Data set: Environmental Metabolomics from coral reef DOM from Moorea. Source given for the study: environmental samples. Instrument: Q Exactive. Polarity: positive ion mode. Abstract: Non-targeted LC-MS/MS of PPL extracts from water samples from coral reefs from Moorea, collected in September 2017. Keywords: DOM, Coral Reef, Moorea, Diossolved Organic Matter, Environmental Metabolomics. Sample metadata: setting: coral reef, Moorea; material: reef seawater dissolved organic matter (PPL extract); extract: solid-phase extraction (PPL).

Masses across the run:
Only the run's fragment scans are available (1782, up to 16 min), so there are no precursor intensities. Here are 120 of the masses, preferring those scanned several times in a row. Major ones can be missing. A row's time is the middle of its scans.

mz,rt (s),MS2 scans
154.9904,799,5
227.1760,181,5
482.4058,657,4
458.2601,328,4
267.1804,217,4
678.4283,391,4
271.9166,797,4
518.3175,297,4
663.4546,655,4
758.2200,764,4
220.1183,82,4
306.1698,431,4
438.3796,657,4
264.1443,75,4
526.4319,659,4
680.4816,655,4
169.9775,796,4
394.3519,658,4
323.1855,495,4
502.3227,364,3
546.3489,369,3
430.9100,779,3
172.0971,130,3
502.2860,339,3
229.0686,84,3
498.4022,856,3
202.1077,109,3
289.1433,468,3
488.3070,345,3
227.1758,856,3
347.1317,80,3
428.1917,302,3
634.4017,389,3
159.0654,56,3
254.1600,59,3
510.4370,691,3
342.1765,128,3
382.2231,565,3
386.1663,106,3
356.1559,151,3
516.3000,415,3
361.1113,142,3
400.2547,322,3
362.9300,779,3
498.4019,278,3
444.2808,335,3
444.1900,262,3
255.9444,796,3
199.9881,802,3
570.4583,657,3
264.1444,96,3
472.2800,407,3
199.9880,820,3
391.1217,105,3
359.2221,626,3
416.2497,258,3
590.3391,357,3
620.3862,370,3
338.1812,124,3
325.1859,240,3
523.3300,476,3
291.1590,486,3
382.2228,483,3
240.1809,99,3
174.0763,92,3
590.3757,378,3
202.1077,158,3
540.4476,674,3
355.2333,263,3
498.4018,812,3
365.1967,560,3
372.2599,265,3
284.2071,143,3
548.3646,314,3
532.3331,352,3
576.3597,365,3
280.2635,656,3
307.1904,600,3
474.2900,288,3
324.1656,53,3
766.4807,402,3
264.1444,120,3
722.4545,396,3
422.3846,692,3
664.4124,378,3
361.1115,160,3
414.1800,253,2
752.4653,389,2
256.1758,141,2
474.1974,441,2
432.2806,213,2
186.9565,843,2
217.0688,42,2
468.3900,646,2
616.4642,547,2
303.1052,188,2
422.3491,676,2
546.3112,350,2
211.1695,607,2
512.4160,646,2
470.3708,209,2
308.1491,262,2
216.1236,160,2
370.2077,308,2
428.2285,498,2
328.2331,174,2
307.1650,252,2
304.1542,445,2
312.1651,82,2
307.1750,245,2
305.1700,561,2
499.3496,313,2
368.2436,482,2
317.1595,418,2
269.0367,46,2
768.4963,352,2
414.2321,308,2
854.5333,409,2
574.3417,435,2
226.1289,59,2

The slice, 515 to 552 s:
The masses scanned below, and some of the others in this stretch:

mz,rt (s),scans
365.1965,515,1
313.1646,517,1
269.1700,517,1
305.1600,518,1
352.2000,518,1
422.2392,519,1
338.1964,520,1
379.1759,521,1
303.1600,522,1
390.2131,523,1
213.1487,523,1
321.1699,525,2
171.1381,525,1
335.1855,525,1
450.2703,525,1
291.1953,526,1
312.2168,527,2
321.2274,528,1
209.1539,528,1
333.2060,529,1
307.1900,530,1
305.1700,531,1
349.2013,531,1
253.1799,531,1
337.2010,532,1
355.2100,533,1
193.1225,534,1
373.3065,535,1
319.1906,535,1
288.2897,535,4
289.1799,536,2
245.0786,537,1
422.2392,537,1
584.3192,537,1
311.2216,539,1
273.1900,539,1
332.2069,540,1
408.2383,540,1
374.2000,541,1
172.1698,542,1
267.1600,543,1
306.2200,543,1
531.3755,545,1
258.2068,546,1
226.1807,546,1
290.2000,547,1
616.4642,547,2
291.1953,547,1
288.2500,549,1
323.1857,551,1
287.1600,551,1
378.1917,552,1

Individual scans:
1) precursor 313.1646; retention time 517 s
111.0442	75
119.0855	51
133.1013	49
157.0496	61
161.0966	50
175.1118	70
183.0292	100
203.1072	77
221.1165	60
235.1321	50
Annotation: Likely formula C16H24O6 ([M+H]+, ion C16H25O6+).
Annotated peaks: 111.0442 C6H7O2+ | 119.0855 C9H11+ | 133.1013 C10H13+ | 157.0496 C7H9O4+ | 161.0966 C11H13O+ | 175.1118 C12H15O+ | 183.0292 C8H7O5+ | 203.1072 C13H15O2+ | 221.1165 C13H17O3+ loss of C3H8O3

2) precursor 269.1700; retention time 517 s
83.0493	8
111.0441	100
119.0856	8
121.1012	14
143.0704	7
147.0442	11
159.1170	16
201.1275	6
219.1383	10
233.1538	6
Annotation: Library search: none. No confident formula. Fragments with one fitting formula: 121.1012 C9H13+, 119.0856 C9H11+, 83.0493 C5H7O+.

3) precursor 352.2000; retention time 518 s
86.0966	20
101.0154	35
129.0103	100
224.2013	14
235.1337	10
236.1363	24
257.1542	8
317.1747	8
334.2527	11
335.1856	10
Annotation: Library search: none. No confident formula. Fragments with one fitting formula: 86.0966 C5H12N+. Often a marker: 86.0966 (leucine or isoleucine immonium); isomers are possible.

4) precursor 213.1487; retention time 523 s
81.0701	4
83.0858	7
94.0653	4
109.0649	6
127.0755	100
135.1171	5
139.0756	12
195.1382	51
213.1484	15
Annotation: Composition C12H21O3+; not identified further.
Annotated peaks: 81.0701 C6H9+ | 83.0858 C6H11+ | 109.0649 C7H9O+ | 127.0755 C7H11O2+ loss of C5H10O | 135.1171 C10H15+ loss of C2H6O3 | 139.0756 C8H11O2+ loss of C4H10O | 195.1382 C12H19O2+ loss of H2O | 213.1484 C12H21O3+ (precursor)

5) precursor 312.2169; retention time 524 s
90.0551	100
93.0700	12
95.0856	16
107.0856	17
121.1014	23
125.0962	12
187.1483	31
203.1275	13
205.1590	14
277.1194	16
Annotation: Composition C17H30NO4+; not identified further.
Annotated peaks: 90.0551 C3H8NO2+ | 93.0700 C7H9+ | 95.0856 C7H11+ | 107.0856 C8H11+ | 121.1014 C9H13+ | 125.0962 C8H13O+ | 187.1483 C14H19+ | 203.1275 C10H19O4+ | 205.1590 C14H21O+

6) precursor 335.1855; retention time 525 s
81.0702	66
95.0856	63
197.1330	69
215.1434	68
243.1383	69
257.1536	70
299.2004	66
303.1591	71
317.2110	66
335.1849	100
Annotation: Composition C19H27O5+; not identified further.
Annotated peaks: 81.0702 C6H9+ | 95.0856 C7H11+ | 197.1330 C15H17+ | 215.1434 C15H19O+ | 243.1383 C16H19O2+ loss of C3H8O3 | 257.1536 C17H21O2+ loss of C2H6O3 | 303.1591 C18H23O4+ loss of CH4O | 335.1849 C19H27O5+ (precursor)

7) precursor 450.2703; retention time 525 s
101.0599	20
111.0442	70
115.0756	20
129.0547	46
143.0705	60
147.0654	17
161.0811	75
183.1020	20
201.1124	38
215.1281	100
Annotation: Likely formula C21H36O9 ([M+NH4]+, ion C21H40NO9+).
Annotated peaks: 101.0599 C5H9O2+ | 111.0442 C6H7O2+ | 115.0756 C6H11O2+ | 129.0547 C6H9O3+ | 143.0705 C7H11O3+ | 147.0654 C6H11O4+ | 161.0811 C7H13O4+ | 183.1020 C10H15O3+ | 201.1124 C10H17O4+ | 215.1281 C11H19O4+

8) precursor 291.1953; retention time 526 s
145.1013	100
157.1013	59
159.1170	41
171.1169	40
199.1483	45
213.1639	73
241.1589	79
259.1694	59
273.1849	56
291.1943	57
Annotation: Composition C18H27O3+; not identified further.
Annotated peaks: 145.1013 C11H13+ | 157.1013 C12H13+ | 159.1170 C12H15+ | 171.1169 C13H15+ | 199.1483 C15H19+ loss of C3H8O3 | 213.1639 C16H21+ loss of C2H6O3 | 241.1589 C17H21O+ | 259.1694 C17H23O2+ loss of CH4O | 273.1849 C18H25O2+ loss of H2O | 291.1943 C18H27O3+ (precursor)

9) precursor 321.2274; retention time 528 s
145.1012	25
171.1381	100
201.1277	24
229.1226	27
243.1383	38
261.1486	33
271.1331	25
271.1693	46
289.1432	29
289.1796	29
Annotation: Tentative composition C16H33O6+.
Candidates for C16H32O6 [M+H]+, with the chance of each: 2-[2-[2-(2-hydroxyethoxy)ethoxy]ethoxy]ethyl octanoate, CCCCCCCC(=O)OCCOCCOCCOCCO, p=12% | CCCCC(CC)C(=O)OCCOCCOCCOCCO, p=8% | none of these, p=80%
Annotated peaks: 145.1012 C11H13+ | 171.1381 C10H19O2+

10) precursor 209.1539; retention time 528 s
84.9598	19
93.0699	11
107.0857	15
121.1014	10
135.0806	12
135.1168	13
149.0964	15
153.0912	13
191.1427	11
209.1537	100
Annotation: Composition C13H21O2+; not identified further.
Annotated peaks: 93.0699 C7H9+ | 107.0857 C8H11+ | 121.1014 C9H13+ loss of C4H8O2 | 135.0806 C9H11O+ loss of C4H10O | 135.1168 C10H15+ loss of C3H6O2 | 149.0964 C10H13O+ loss of C3H8O | 153.0912 C9H13O2+ loss of C4H8 | 191.1427 C13H19O+ loss of H2O | 209.1537 C13H21O2+ (precursor)

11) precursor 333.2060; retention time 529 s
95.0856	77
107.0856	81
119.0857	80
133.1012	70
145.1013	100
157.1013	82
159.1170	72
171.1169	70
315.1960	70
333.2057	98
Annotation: Likely formula C20H28O4 ([M+H]+, ion C20H29O4+).
Annotated peaks: 95.0856 C7H11+ | 107.0856 C8H11+ | 119.0857 C9H11+ | 133.1012 C10H13+ | 145.1013 C11H13+ | 157.1013 C12H13+ | 159.1170 C12H15+ | 171.1169 C13H15+ | 315.1960 C20H27O3+ loss of H2O | 333.2057 C20H29O4+ (precursor)

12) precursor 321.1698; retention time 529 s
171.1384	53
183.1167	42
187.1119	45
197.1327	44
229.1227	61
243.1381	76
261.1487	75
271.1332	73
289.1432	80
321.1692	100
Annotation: Likely formula C18H24O5 ([M+H]+, ion C18H25O5+).
Annotated peaks: 171.1384 C10H19O2+ | 183.1167 C14H15+ | 187.1119 C13H15O+ | 197.1327 C15H17+ | 229.1227 C15H17O2+ loss of C3H8O3 | 243.1381 C16H19O2+ loss of C2H6O3 | 261.1487 C16H21O3+ loss of C2H4O2 | 271.1332 C17H19O3+ | 289.1432 C17H21O4+ loss of CH4O | 321.1692 C18H25O5+ (precursor)

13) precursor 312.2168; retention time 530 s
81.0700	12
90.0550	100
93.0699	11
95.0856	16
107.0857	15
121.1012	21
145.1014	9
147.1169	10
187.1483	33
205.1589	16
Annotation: Composition C17H30NO4+; not identified further.
Annotated peaks: 81.0700 C6H9+ | 90.0550 C3H8NO2+ | 93.0699 C7H9+ | 95.0856 C7H11+ | 107.0857 C8H11+ | 121.1012 C9H13+ | 145.1014 C11H13+ | 147.1169 C11H15+ | 187.1483 C14H19+ | 205.1589 C14H21O+

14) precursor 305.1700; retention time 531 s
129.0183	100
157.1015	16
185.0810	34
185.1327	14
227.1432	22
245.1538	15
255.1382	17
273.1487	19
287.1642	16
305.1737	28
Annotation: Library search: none. No confident formula. Fragments with one fitting formula: 157.1015 C12H13+, 129.0183 C5H5O4+.

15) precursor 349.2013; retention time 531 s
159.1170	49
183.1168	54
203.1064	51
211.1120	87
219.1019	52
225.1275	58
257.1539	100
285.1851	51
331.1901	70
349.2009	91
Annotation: Composition C20H29O5+; not identified further.
Annotated peaks: 159.1170 C12H15+ | 183.1168 C14H15+ | 203.1064 C13H15O2+ | 219.1019 C13H15O3+ | 257.1539 C17H21O2+ loss of C3H8O3 | 285.1851 C19H25O2+ loss of CH2O2 + H2O | 331.1901 C20H27O4+ loss of H2O | 349.2009 C20H29O5+ (precursor)

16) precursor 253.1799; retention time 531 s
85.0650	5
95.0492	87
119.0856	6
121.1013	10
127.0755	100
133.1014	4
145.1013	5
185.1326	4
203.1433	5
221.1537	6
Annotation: Composition C15H25O3+; not identified further.
Annotated peaks: 85.0650 C5H9O+ | 95.0492 C6H7O+ | 119.0856 C9H11+ | 121.1013 C9H13+ | 127.0755 C7H11O2+ | 133.1014 C10H13+ | 185.1326 C14H17+ | 203.1433 C14H19O+ | 221.1537 C14H21O2+ loss of CH4O

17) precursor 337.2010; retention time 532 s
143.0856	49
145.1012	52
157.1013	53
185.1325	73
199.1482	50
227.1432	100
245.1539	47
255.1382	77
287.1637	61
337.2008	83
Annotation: Likely formula C19H28O5 ([M+H]+, ion C19H29O5+).
Annotated peaks: 143.0856 C11H11+ | 145.1012 C11H13+ | 157.1013 C12H13+ | 185.1325 C14H17+ | 199.1482 C15H19+ | 227.1432 C16H19O+ | 245.1539 C16H21O2+ loss of C3H8O3 | 255.1382 C17H19O2+ | 287.1637 C18H23O3+ | 337.2008 C19H29O5+ (precursor)

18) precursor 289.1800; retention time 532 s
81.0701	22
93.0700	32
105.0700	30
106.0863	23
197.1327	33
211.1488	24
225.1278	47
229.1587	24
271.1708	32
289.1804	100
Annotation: Composition C18H25O3+; not identified further.
Annotated peaks: 81.0701 C6H9+ | 93.0700 C7H9+ | 105.0700 C8H9+ | 197.1327 C15H17+ loss of C3H8O3 | 211.1488 C16H19+ loss of C2H6O3 | 225.1278 C16H17O+ | 229.1587 C16H21O+ loss of C2H4O2 | 289.1804 C18H25O3+ (precursor)

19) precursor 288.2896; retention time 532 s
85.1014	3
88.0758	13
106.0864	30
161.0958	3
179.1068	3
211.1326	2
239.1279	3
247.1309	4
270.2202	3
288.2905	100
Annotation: Composition C17H38NO2+; not identified further.
Annotated peaks: 85.1014 C6H13+ | 88.0758 C4H10NO+ | 106.0864 C4H12NO2+ | 288.2905 C17H38NO2+ (precursor)

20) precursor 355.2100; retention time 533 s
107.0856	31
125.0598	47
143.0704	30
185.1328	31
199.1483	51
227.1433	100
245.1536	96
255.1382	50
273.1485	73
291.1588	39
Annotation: Likely formula C19H30O6 ([M+H]+, ion C19H31O6+).
Annotated peaks: 107.0856 C8H11+ | 125.0598 C7H9O2+ | 143.0704 C7H11O3+ | 185.1328 C14H17+ | 227.1433 C16H19O+ | 245.1536 C16H21O2+ | 255.1382 C17H19O2+ | 273.1485 C17H21O3+ | 291.1588 C17H23O4+

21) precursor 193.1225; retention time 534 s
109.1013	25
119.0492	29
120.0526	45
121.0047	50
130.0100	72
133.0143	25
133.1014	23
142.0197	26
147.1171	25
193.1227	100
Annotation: Composition C12H17O2+; not identified further.
Annotated peaks: 109.1013 C8H13+ loss of C4H4O2 | 119.0492 C8H7O+ loss of C4H10O | 133.1014 C10H13+ loss of C2H4O2 | 147.1171 C11H15+ loss of CH2O2 | 193.1227 C12H17O2+ (precursor)

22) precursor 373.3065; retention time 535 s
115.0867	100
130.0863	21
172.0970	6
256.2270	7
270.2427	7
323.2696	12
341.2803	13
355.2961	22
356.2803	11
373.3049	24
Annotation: Likely formula C20H40N2O4 ([M+H]+, ion C20H41N2O4+). Likely class: Carboxylic acids and derivatives.
Candidates for C20H40N2O4 [M+H]+, with the chance of each: CCCCCCCCCCCCC(O)CC(=O)NC(CCCN)C(=O)O (in silico), p=6% | none of these, p=94%
Annotated peaks: 115.0867 C5H11N2O+ | 130.0863 C6H12NO2+ | 172.0970 C8H14NO3+ | 256.2270 C15H30NO2+ | 270.2427 C16H32NO2+ | 323.2696 C19H35N2O2+ | 341.2803 C19H37N2O3+ loss of CH4O | 355.2961 C20H39N2O3+ loss of H2O | 356.2803 C20H38NO4+ loss of NH3 | 373.3049 C20H41N2O4+ (precursor)

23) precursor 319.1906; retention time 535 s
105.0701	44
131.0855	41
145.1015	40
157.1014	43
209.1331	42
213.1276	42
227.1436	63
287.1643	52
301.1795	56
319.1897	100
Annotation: Comes out with scan 17, and together they fit one molecule, C19H28O5, as [M+H]+ there and [M+H-H2O]+ here. The ion is then C19H27O4+.
Annotated peaks: 105.0701 C8H9+ | 131.0855 C10H11+ | 145.1015 C11H13+ | 157.1014 C12H13+ | 209.1331 C16H17+ | 213.1276 C15H17O+ | 227.1436 C16H19O+ loss of C3H8O3 | 287.1643 C18H23O3+ loss of CH4O | 301.1795 C19H25O3+ loss of H2O | 319.1897 C19H27O4+ (precursor)

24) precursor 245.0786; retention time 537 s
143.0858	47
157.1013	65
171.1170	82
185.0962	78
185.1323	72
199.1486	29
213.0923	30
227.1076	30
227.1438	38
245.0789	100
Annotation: Tentative composition C12H14NaO4+.

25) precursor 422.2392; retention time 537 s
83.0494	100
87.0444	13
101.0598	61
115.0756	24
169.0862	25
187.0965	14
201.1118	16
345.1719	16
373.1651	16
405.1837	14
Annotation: Tentative composition C19H36NO9+.
Annotated peaks: 83.0494 C5H7O+ | 87.0444 C4H7O2+ | 101.0598 C5H9O2+ | 115.0756 C6H11O2+ | 169.0862 C9H13O3+ | 187.0965 C9H15O4+ | 201.1118 C10H17O4+

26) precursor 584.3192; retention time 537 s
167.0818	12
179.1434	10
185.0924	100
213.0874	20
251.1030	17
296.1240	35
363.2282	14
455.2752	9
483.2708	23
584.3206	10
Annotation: Tentative composition C28H46N3O10+.
Annotated peaks: 167.0818 C8H11N2O2+ | 179.1434 C12H19O+ | 185.0924 C8H13N2O3+ | 213.0874 C9H13N2O4+ | 251.1030 C12H15N2O4+ | 296.1240 C13H18N3O5+ | 363.2282 C20H31N2O4+ | 455.2752 C23H39N2O7+ | 483.2708 C24H39N2O8+ | 584.3206 C28H46N3O10+ (precursor)

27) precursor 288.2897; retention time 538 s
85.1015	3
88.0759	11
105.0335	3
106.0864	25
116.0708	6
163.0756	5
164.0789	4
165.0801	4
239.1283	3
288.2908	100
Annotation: Composition C17H38NO2+; not identified further.
Annotated peaks: 85.1015 C6H13+ | 88.0759 C4H10NO+ | 106.0864 C4H12NO2+ | 288.2908 C17H38NO2+ (precursor)

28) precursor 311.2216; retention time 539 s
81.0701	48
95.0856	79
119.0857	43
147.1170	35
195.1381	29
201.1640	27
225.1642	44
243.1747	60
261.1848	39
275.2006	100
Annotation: Composition C18H31O4+; not identified further.
Annotated peaks: 81.0701 C6H9+ | 95.0856 C7H11+ | 119.0857 C9H11+ | 147.1170 C11H15+ | 195.1381 C12H19O2+ | 201.1640 C15H21+ | 225.1642 C17H21+ | 243.1747 C17H23O+ | 261.1848 C17H25O2+ | 275.2006 C18H27O2+ loss of 2 H2O

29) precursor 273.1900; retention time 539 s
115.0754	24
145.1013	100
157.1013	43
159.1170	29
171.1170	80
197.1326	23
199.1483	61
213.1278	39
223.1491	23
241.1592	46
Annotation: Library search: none. No confident formula. Fragments with one fitting formula: 115.0754 C6H11O2+.

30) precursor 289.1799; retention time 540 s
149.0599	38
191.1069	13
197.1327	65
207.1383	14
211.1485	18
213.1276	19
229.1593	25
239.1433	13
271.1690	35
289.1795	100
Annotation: Composition C18H25O3+; not identified further.
Annotated peaks: 149.0599 C9H9O2+ | 191.1069 C12H15O2+ loss of C6H10O | 197.1327 C15H17+ loss of C3H8O3 | 207.1383 C13H19O2+ loss of C5H6O | 211.1485 C16H19+ loss of C2H6O3 | 213.1276 C15H17O+ loss of C3H8O2 | 229.1593 C16H21O+ loss of C2H4O2 | 239.1433 C17H19O+ | 271.1690 C18H23O2+ loss of H2O | 289.1795 C18H25O3+ (precursor)

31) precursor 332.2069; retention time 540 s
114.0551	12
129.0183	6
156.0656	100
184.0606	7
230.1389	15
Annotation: Likely formula C16H29NO6 ([M+H]+, ion C16H30NO6+).
Annotated peaks: 114.0551 C5H8NO2+ | 129.0183 C5H5O4+ | 156.0656 C7H10NO3+ | 230.1389 C11H20NO4+

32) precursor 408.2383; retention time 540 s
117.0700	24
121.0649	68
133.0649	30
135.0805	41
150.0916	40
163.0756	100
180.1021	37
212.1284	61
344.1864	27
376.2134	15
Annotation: Composition C22H34NO6+; not identified further.
Annotated peaks: 117.0700 C9H9+ | 121.0649 C8H9O+ | 133.0649 C9H9O+ | 135.0805 C9H11O+ | 150.0916 C9H12NO+ | 163.0756 C10H11O2+ | 180.1021 C10H14NO2+ | 212.1284 C11H18NO3+ | 344.1864 C20H26NO4+ | 376.2134 C21H30NO5+ loss of CH4O

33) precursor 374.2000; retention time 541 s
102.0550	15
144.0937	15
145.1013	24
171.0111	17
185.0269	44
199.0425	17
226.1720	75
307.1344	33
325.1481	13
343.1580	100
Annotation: Tentative composition C18H32NO5S+.
Annotated peaks: 102.0550 C4H8NO2+ | 144.0937 C11H12+• | 145.1013 C11H13+ | 171.0111 C7H7O3S+ | 185.0269 C8H9O3S+ | 199.0425 C9H11O3S+ | 226.1720 C17H22+• | 325.1481 C17H25O4S+ | 343.1580 C17H27O5S+ loss of CH5N

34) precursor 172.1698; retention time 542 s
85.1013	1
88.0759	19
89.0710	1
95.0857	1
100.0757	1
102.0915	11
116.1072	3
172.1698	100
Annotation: Likely formula C10H21NO ([M+H]+, ion C10H22NO+).
Candidates for C10H21NO [M+H]+, with the chance of each: Decanamide, CCCCCCCCCC(N)=O, p=20% | none of these, p=80%
Annotated peaks: 85.1013 C6H13+ loss of C4H9NO | 88.0759 C4H10NO+ loss of C6H12 | 95.0857 C7H11+ | 100.0757 C5H10NO+ loss of C5H12 | 102.0915 C5H12NO+ loss of C5H10 | 116.1072 C6H14NO+ loss of C4H8 | 172.1698 C10H22NO+ (precursor)

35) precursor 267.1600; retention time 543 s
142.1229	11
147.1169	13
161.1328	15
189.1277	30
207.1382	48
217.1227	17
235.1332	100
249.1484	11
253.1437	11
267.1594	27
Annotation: Likely formula C15H22O4 ([M+H]+, ion C15H23O4+).
Annotated peaks: 147.1169 C11H15+ | 161.1328 C12H17+ | 189.1277 C13H17O+ loss of C2H6O3 | 207.1382 C13H19O2+ loss of C2H4O2 | 217.1227 C14H17O2+ | 235.1332 C14H19O3+ loss of CH4O | 249.1484 C15H21O3+ loss of H2O | 253.1437 C14H21O4+ loss of CH2 | 267.1594 C15H23O4+ (precursor)

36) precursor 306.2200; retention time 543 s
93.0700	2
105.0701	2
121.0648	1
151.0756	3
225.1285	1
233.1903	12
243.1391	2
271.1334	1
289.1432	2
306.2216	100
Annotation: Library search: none. No confident formula. Fragments with one fitting formula: 105.0701 C8H9+, 93.0700 C7H9+.

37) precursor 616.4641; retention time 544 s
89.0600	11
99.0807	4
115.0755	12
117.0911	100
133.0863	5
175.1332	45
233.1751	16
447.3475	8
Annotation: [M+NH4]+ of C30H62O11: PPG (10), CC(O)COC(C)COC(C)COC(C)COC(C)COC(C)COC(C)COC(C)COC(C)COC(C)CO, or an isomer much like it. Likely class: Organooxygen compounds.
Candidates for C30H62O11 [M+NH4]+, with the chance of each: PPG (10), CC(O)COC(C)COC(C)COC(C)COC(C)COC(C)COC(C)COC(C)COC(C)COC(C)CO, p=47% | CC(O)COC(C)COC(C)COC(C)COC(C)COCC(C)OCC(C)OCC(C)OCC(C)OCC(C)O, p=10% | none of these, p=43%
Annotated peaks: 89.0600 C4H9O2+ | 99.0807 C6H11O+ | 115.0755 C6H11O2+ | 117.0911 C6H13O2+ | 133.0863 C6H13O3+ | 175.1332 C9H19O3+ | 233.1751 C12H25O4+

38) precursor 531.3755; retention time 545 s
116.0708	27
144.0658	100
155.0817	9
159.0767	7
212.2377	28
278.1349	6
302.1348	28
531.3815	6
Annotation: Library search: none. Formula candidates: C26H51N4O7+ 0.51. Under C26H51N4O7+: fragments: 302.1348 C12H20N3O6+, 278.1349 C10H20N3O6+, 212.2377 C14H30N+, 159.0767 C6H11N2O3+, 155.0817 C7H11N2O2+, 144.0658 C6H10NO3+, 116.0708 C5H10NO2+.

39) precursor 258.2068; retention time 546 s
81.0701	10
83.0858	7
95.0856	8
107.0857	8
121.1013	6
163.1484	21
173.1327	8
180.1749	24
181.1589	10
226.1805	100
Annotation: Likely formula C14H27NO3 ([M+H]+, ion C14H28NO3+). Likely class: Fatty Acyls.
Candidates for C14H27NO3 [M+H]+, with the chance of each: COC(=O)CCCCCCCCCCCC(N)=O (in silico), p=9% | 14-amino-14-oxotetradecanoic acid, NC(=O)CCCCCCCCCCCCC(=O)O (in silico), p=3% | none of these, p=88%
Annotated peaks: 81.0701 C6H9+ | 83.0858 C6H11+ | 95.0856 C7H11+ | 107.0857 C8H11+ | 121.1013 C9H13+ | 163.1484 C12H19+ | 173.1327 C13H17+ | 180.1749 C12H22N+ loss of C2H6O3 | 181.1589 C12H21O+ loss of C2H7NO2 | 226.1805 C13H24NO2+ loss of CH4O

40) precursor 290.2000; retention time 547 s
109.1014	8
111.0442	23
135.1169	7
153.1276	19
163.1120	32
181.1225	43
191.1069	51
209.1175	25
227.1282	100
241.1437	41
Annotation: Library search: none. No confident formula. Fragments with one fitting formula: 153.1276 C10H17O+, 109.1014 C8H13+.

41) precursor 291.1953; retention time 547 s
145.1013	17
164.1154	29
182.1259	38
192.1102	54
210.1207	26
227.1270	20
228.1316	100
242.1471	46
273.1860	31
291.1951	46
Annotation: Likely formula C18H26O3 ([M+H]+, ion C18H27O3+). Much of the strong signal is not assigned to this ion.

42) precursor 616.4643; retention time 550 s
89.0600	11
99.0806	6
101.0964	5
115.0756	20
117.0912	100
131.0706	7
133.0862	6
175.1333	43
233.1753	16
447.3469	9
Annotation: [M+NH4]+ of C30H62O11: PPG (10), CC(O)COC(C)COC(C)COC(C)COC(C)COC(C)COC(C)COC(C)COC(C)COC(C)CO, or an isomer much like it. Likely class: Organooxygen compounds.
Candidates for C30H62O11 [M+NH4]+, with the chance of each: PPG (10), CC(O)COC(C)COC(C)COC(C)COC(C)COC(C)COC(C)COC(C)COC(C)COC(C)CO, p=47% | CC(O)COC(C)COC(C)COC(C)COC(C)COCC(C)OCC(C)OCC(C)OCC(C)OCC(C)O, p=10% | none of these, p=43%
Annotated peaks: 89.0600 C4H9O2+ | 99.0806 C6H11O+ | 101.0964 C6H13O+ | 115.0756 C6H11O2+ | 117.0912 C6H13O2+ | 131.0706 C6H11O3+ | 133.0862 C6H13O3+ | 175.1333 C9H19O3+ | 233.1753 C12H25O4+

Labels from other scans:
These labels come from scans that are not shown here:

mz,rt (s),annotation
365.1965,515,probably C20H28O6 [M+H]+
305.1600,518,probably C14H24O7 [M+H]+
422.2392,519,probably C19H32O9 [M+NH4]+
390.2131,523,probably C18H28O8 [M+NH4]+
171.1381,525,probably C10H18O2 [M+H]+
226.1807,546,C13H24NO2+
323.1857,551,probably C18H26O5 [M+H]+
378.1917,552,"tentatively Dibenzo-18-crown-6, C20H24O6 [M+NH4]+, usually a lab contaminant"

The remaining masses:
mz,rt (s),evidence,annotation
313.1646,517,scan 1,probably C16H24O6 [M+H]+
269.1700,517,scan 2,unassigned
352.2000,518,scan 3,unassigned
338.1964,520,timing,probably [M+NH4]+ of the molecule that gives 321.1699 (C18H24O5)
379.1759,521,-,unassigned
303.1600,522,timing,probably [M+H-H2O]+ of the molecule that gives 321.1699 (C18H24O5)
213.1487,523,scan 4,C12H21O3+
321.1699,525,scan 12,probably C18H24O5 [M+H]+
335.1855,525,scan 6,C19H27O5+
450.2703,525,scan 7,probably C21H36O9 [M+NH4]+
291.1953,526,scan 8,C18H27O3+
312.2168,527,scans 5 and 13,C17H30NO4+
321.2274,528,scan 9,tentatively C16H33O6+
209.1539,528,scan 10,C13H21O2+
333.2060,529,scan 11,probably C20H28O4 [M+H]+
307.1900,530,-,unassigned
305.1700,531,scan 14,unassigned
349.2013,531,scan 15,C20H29O5+
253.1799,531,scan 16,C15H25O3+
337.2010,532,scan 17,probably C19H28O5 [M+H]+
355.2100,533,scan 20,probably C19H30O6 [M+H]+
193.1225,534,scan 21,C12H17O2+
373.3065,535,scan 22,probably C20H40N2O4 [M+H]+
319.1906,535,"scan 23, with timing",probably [M+H-H2O]+ of the molecule that gives 337.2010 (C19H28O5)
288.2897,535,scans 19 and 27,C17H38NO2+
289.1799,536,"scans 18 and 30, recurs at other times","C18H25O3+ (perhaps background, or a peak's tail)"
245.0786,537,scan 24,tentatively C12H14NaO4+
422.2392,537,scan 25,tentatively C19H36NO9+
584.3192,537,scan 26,tentatively C28H46N3O10+
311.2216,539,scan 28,C18H31O4+
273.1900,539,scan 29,unassigned
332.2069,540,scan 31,probably C16H29NO6 [M+H]+
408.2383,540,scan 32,C22H34NO6+
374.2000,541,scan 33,tentatively C18H32NO5S+
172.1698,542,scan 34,probably C10H21NO [M+H]+
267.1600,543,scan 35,probably C15H22O4 [M+H]+
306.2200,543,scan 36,unassigned
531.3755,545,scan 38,unassigned
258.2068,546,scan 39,probably C14H27NO3 [M+H]+
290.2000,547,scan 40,unassigned
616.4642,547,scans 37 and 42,"PPG (10) or an isomer, C30H62O11 [M+NH4]+, usually a lab contaminant"
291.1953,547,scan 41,probably C18H26O3 [M+H]+ (the spectrum may be mixed)
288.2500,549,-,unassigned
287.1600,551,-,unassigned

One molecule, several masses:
- At 525 s, 3 masses probably come from one molecule, C18H24O5: 321.1699 [M+H]+, 338.1964 [M+NH4]+ and 303.1600 [M+H-H2O]+.
- At 532 s, 2 masses probably come from one molecule, C19H28O5: 337.2010 [M+H]+ and 319.1906 [M+H-H2O]+.